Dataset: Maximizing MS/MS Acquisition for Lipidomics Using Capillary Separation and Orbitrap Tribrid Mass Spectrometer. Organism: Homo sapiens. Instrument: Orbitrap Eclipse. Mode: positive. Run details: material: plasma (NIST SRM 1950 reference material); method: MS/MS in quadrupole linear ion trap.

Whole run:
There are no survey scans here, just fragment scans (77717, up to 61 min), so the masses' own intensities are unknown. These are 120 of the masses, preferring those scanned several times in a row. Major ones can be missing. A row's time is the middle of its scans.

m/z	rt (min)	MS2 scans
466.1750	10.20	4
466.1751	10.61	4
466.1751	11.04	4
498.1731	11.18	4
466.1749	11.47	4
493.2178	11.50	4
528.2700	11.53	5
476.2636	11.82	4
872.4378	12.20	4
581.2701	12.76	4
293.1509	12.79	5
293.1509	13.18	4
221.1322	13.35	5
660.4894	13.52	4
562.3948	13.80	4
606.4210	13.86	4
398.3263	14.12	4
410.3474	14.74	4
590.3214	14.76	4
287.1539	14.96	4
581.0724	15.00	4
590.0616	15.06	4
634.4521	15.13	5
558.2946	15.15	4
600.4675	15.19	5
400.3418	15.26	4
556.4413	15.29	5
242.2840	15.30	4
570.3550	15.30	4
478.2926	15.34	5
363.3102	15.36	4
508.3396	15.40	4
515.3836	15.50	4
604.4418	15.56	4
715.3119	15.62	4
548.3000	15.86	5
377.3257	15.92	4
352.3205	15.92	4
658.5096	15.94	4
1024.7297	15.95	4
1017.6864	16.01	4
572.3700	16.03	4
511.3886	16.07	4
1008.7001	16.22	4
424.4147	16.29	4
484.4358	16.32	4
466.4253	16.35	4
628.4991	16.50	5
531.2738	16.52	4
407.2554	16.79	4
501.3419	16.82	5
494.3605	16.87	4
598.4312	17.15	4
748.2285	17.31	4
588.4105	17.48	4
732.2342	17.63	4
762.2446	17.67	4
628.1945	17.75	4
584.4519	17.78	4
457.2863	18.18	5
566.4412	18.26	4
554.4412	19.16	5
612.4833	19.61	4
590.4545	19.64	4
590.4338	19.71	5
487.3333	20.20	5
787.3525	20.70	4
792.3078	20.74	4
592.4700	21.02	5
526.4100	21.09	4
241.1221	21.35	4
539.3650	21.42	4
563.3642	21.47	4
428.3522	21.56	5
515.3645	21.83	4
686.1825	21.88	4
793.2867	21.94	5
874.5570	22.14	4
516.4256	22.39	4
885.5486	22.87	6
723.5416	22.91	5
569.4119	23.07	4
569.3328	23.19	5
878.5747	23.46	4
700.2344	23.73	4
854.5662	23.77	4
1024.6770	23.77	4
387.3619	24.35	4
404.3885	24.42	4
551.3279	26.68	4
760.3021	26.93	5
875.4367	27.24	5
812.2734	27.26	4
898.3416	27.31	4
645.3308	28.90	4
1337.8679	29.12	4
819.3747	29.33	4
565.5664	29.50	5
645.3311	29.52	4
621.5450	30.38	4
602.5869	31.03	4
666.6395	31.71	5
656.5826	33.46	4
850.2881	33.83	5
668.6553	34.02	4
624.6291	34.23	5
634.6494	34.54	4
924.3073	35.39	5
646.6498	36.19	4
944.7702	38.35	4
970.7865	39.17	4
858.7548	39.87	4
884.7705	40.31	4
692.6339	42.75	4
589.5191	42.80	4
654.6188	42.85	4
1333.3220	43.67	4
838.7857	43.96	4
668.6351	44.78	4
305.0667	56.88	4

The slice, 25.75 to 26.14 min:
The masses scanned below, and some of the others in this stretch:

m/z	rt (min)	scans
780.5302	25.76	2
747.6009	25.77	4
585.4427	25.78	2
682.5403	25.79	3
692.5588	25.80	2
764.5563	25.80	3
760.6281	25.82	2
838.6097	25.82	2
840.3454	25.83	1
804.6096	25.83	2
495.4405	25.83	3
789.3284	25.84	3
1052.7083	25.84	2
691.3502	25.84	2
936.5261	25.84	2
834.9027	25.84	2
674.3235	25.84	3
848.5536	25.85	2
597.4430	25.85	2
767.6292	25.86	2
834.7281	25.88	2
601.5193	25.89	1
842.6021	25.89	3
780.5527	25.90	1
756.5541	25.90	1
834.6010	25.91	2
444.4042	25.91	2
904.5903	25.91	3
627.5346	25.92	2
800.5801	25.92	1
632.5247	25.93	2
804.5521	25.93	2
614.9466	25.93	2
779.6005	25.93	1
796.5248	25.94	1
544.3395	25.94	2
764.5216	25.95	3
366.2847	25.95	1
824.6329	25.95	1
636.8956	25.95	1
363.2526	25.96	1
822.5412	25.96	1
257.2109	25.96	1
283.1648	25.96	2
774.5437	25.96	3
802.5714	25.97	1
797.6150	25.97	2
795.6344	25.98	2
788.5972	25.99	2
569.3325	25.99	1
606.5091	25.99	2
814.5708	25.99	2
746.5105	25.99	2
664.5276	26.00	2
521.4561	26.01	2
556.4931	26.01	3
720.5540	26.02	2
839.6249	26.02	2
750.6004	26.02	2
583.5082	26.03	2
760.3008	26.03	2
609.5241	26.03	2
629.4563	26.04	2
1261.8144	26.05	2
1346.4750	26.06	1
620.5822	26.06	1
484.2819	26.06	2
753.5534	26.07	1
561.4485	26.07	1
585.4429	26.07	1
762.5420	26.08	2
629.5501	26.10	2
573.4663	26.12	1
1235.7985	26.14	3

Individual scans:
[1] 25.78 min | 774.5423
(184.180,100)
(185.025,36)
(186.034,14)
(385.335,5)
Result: Ion formula probably C45H77NO7P+. A better scan would help confirm this. Much of the strong signal is not assigned to this ion.

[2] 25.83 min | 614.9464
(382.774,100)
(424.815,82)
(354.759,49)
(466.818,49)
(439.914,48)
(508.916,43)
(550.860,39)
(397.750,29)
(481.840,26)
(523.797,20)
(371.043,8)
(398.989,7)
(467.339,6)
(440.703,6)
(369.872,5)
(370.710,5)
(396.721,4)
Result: Reads as inorganic or metal-containing ion.

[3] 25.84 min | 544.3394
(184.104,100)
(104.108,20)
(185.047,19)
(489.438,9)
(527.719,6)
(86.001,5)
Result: Ion formula probably C28H51NO7P+. A better scan would help confirm this. Much of the strong signal is not assigned to this ion.

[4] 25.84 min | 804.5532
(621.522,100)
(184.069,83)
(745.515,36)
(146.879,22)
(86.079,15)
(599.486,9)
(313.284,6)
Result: Ion formula C46H79NO8P+; adduct and structure open. Likely class: Glycerophospholipids.
Peak assignments:
  745.515 C44H74O7P+ (loss of C2H5NO)

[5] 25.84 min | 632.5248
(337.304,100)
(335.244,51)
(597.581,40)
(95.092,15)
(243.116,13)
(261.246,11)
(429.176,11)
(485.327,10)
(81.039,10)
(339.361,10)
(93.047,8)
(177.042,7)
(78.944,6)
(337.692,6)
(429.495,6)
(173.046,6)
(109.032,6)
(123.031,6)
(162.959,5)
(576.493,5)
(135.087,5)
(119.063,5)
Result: Ion formula probably C39H70NO5+. A better scan would help confirm this. Much of the strong signal is not assigned to this ion.

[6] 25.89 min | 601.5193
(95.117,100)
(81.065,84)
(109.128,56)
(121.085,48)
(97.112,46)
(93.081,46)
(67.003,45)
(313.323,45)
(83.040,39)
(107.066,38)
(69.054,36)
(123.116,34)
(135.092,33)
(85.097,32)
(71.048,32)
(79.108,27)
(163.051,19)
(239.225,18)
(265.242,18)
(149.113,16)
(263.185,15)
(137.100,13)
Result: No annotation.

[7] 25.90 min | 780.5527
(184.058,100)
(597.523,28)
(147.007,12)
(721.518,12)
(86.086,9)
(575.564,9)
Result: Ion formula probably C44H79NO8P+.

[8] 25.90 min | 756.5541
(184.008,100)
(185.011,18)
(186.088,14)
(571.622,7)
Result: Ion formula probably C42H79NO8P+.

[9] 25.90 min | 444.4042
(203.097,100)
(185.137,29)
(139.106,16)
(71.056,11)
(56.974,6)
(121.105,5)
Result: Ion formula C26H54NO4+; adduct and structure open. A better scan would help confirm this. Much of the strong signal is not assigned to this ion.

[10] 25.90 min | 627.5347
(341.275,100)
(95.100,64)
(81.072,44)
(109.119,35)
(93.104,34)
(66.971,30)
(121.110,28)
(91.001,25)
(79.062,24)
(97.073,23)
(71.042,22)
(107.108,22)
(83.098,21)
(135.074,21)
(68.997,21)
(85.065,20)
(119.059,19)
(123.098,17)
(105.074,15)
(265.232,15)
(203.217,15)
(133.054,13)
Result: Ion formula probably C41H71O4+. Much of the strong signal is not assigned to this ion.

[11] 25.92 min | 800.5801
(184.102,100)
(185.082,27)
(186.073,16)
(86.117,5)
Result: Ion formula probably C44H83NO9P+.

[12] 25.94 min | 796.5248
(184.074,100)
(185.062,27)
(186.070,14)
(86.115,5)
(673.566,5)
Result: Ion formula probably C42H80KNO8P+. This ion alone may not settle the call.

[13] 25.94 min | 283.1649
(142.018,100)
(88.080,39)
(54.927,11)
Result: Ion formula probably C14H23N2O4+. A better scan would help confirm this. Much of the strong signal is not assigned to this ion.

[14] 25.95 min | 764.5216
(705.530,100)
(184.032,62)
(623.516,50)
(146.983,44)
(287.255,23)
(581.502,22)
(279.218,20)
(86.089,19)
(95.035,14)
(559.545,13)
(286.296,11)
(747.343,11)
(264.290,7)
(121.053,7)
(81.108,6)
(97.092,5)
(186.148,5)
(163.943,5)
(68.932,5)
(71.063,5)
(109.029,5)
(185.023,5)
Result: Ion formula probably C43H75NO8P+. A better scan would help confirm this.

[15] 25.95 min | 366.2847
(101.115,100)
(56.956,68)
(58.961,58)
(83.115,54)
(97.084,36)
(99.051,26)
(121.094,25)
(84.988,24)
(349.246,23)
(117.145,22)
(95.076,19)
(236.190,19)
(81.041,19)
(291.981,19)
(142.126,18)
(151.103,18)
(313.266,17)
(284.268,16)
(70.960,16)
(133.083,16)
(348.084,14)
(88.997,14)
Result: Not annotated.

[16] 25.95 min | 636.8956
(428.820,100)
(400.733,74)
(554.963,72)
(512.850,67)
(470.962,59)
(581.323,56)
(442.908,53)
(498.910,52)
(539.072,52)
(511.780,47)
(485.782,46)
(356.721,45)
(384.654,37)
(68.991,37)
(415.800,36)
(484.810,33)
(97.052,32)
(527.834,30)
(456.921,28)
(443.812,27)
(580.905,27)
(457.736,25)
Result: Reads as inorganic or metal-containing ion.

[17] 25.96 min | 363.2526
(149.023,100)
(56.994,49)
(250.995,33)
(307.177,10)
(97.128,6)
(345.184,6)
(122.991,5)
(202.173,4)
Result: Tentatively Diheptyl phthalate, CCCCCCCOC(=O)c1ccccc1C(=O)OCCCCCCC or a related isomer (C22H34O4, [M+H]+). Likely class: Benzene and substituted derivatives.
Peak assignments:
  149.023 C8H5O3+

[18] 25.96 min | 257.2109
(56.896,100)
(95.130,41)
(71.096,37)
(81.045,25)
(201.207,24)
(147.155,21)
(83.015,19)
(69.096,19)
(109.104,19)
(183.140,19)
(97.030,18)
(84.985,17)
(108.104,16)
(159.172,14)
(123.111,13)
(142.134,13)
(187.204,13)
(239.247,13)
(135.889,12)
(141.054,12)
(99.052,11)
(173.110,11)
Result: Unassigned.

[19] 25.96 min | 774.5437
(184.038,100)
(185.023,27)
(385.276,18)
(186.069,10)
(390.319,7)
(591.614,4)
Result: Ion formula probably C45H77NO7P+.
Peak assignments:
  184.038 C11H6NO2+
  385.276 C28H35N+•

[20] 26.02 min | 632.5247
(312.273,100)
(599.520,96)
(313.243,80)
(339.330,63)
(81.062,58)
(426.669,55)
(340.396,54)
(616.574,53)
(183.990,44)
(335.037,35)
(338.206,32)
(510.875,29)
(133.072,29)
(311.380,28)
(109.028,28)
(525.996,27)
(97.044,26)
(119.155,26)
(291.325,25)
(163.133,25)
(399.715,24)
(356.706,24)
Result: Ion formula probably C39H70NO5+. A better scan would help confirm this. Much of the strong signal is not assigned to this ion.

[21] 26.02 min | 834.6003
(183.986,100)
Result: Ion formula probably C48H85NO8P+.

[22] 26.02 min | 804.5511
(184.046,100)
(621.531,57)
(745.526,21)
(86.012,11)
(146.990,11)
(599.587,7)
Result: Ion formula probably C46H79NO8P+. A better scan would help confirm this.

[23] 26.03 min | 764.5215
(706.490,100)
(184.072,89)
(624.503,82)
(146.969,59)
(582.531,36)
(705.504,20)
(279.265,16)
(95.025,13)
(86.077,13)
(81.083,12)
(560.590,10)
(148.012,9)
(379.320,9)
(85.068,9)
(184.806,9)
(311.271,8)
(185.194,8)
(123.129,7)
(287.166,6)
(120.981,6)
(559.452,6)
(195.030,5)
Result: Ion formula probably C43H75NO8P+. Likely class: Glycerophospholipids.
Peak assignments:
  184.072 C5H15NO4P+
  379.320 C24H43O3+
  706.490 C41H71O7P+•

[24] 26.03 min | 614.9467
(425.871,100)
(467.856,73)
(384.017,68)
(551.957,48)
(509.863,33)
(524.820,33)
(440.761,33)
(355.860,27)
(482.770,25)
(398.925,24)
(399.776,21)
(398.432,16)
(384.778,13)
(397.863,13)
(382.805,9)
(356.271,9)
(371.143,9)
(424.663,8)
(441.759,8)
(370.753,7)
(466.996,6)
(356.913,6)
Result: Reads as inorganic or metal-containing ion.

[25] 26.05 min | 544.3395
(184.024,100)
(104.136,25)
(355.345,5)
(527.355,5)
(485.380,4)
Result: Ion formula probably C28H51NO7P+. A better scan would help confirm this.

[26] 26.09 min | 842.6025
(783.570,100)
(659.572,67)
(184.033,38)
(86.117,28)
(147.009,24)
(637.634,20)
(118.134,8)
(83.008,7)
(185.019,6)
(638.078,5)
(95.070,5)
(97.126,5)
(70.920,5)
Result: Ion formula probably C48H86NNaO7P+. A better scan would help confirm this.

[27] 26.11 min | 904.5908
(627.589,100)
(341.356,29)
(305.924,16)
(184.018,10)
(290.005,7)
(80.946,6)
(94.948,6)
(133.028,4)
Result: A weak lead: PI 38:4, C47H83O13P, [M+NH4]+.
Peak assignments:
  133.028 C8H5O2+
  290.005 C9H9NO8P+
  627.589 C39H79O5+

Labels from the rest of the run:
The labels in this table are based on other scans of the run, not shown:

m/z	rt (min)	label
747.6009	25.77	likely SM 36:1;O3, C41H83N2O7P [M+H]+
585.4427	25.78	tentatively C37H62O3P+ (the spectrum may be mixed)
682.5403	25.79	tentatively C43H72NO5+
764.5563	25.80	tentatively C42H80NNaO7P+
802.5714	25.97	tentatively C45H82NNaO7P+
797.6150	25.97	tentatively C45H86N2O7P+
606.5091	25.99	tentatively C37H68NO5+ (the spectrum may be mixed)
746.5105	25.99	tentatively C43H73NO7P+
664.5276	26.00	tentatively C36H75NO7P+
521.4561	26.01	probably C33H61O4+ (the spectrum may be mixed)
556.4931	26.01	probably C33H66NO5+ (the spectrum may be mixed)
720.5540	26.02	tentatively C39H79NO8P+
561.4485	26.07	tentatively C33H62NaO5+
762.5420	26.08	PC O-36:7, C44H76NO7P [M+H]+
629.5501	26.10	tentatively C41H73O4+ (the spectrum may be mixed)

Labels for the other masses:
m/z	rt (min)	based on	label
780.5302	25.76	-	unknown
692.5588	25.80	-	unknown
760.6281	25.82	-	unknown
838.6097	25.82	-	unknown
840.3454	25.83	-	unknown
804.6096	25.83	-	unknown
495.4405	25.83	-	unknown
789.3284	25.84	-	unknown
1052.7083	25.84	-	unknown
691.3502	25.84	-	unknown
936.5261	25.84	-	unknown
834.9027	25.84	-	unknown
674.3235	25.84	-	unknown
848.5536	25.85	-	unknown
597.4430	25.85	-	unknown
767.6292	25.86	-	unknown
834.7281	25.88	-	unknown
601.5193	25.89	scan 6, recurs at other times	unknown (perhaps background, or a peak's tail)
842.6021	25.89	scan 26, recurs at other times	tentatively C48H86NNaO7P+ (perhaps background, or a peak's tail)
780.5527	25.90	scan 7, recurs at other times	tentatively C44H79NO8P+ (perhaps background, or a peak's tail)
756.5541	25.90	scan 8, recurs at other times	tentatively C42H79NO8P+ (perhaps background, or a peak's tail)
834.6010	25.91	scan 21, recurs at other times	tentatively C48H85NO8P+ (perhaps background, or a peak's tail)
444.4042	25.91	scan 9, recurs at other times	probably C26H54NO4+ (the spectrum may be mixed) (perhaps background, or a peak's tail)
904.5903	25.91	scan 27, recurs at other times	tentatively PI 38:4, C47H83O13P [M+NH4]+ (perhaps background, or a peak's tail)
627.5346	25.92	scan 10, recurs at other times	tentatively C41H71O4+ (the spectrum may be mixed) (perhaps background, or a peak's tail)
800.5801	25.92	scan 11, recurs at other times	tentatively C44H83NO9P+ (perhaps background, or a peak's tail)
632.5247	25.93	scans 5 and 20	tentatively C39H70NO5+ (the spectrum may be mixed)
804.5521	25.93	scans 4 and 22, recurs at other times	C46H79NO8P+ (perhaps background, or a peak's tail)
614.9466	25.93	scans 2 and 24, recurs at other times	probably an inorganic or metal-containing ion (perhaps background, or a peak's tail)
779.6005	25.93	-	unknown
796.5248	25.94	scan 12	tentatively C42H80KNO8P+
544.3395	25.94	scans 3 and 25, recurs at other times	tentatively C28H51NO7P+ (the spectrum may be mixed) (perhaps background, or a peak's tail)
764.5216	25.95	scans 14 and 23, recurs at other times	tentatively C43H75NO8P+ (perhaps background, or a peak's tail)
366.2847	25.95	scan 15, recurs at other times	unknown (perhaps background, or a peak's tail)
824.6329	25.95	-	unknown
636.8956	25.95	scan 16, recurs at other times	probably an inorganic or metal-containing ion (perhaps background, or a peak's tail)
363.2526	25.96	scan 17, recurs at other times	tentatively Diheptyl phthalate or an isomer, C22H34O4 [M+H]+, usually a lab contaminant (perhaps background, or a peak's tail)
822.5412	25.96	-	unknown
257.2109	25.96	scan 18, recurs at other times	unknown (perhaps background, or a peak's tail)
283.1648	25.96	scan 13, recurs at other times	tentatively C14H23N2O4+ (the spectrum may be mixed) (perhaps background, or a peak's tail)
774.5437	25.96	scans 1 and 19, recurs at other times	tentatively C45H77NO7P+ (the spectrum may be mixed) (perhaps background, or a peak's tail)
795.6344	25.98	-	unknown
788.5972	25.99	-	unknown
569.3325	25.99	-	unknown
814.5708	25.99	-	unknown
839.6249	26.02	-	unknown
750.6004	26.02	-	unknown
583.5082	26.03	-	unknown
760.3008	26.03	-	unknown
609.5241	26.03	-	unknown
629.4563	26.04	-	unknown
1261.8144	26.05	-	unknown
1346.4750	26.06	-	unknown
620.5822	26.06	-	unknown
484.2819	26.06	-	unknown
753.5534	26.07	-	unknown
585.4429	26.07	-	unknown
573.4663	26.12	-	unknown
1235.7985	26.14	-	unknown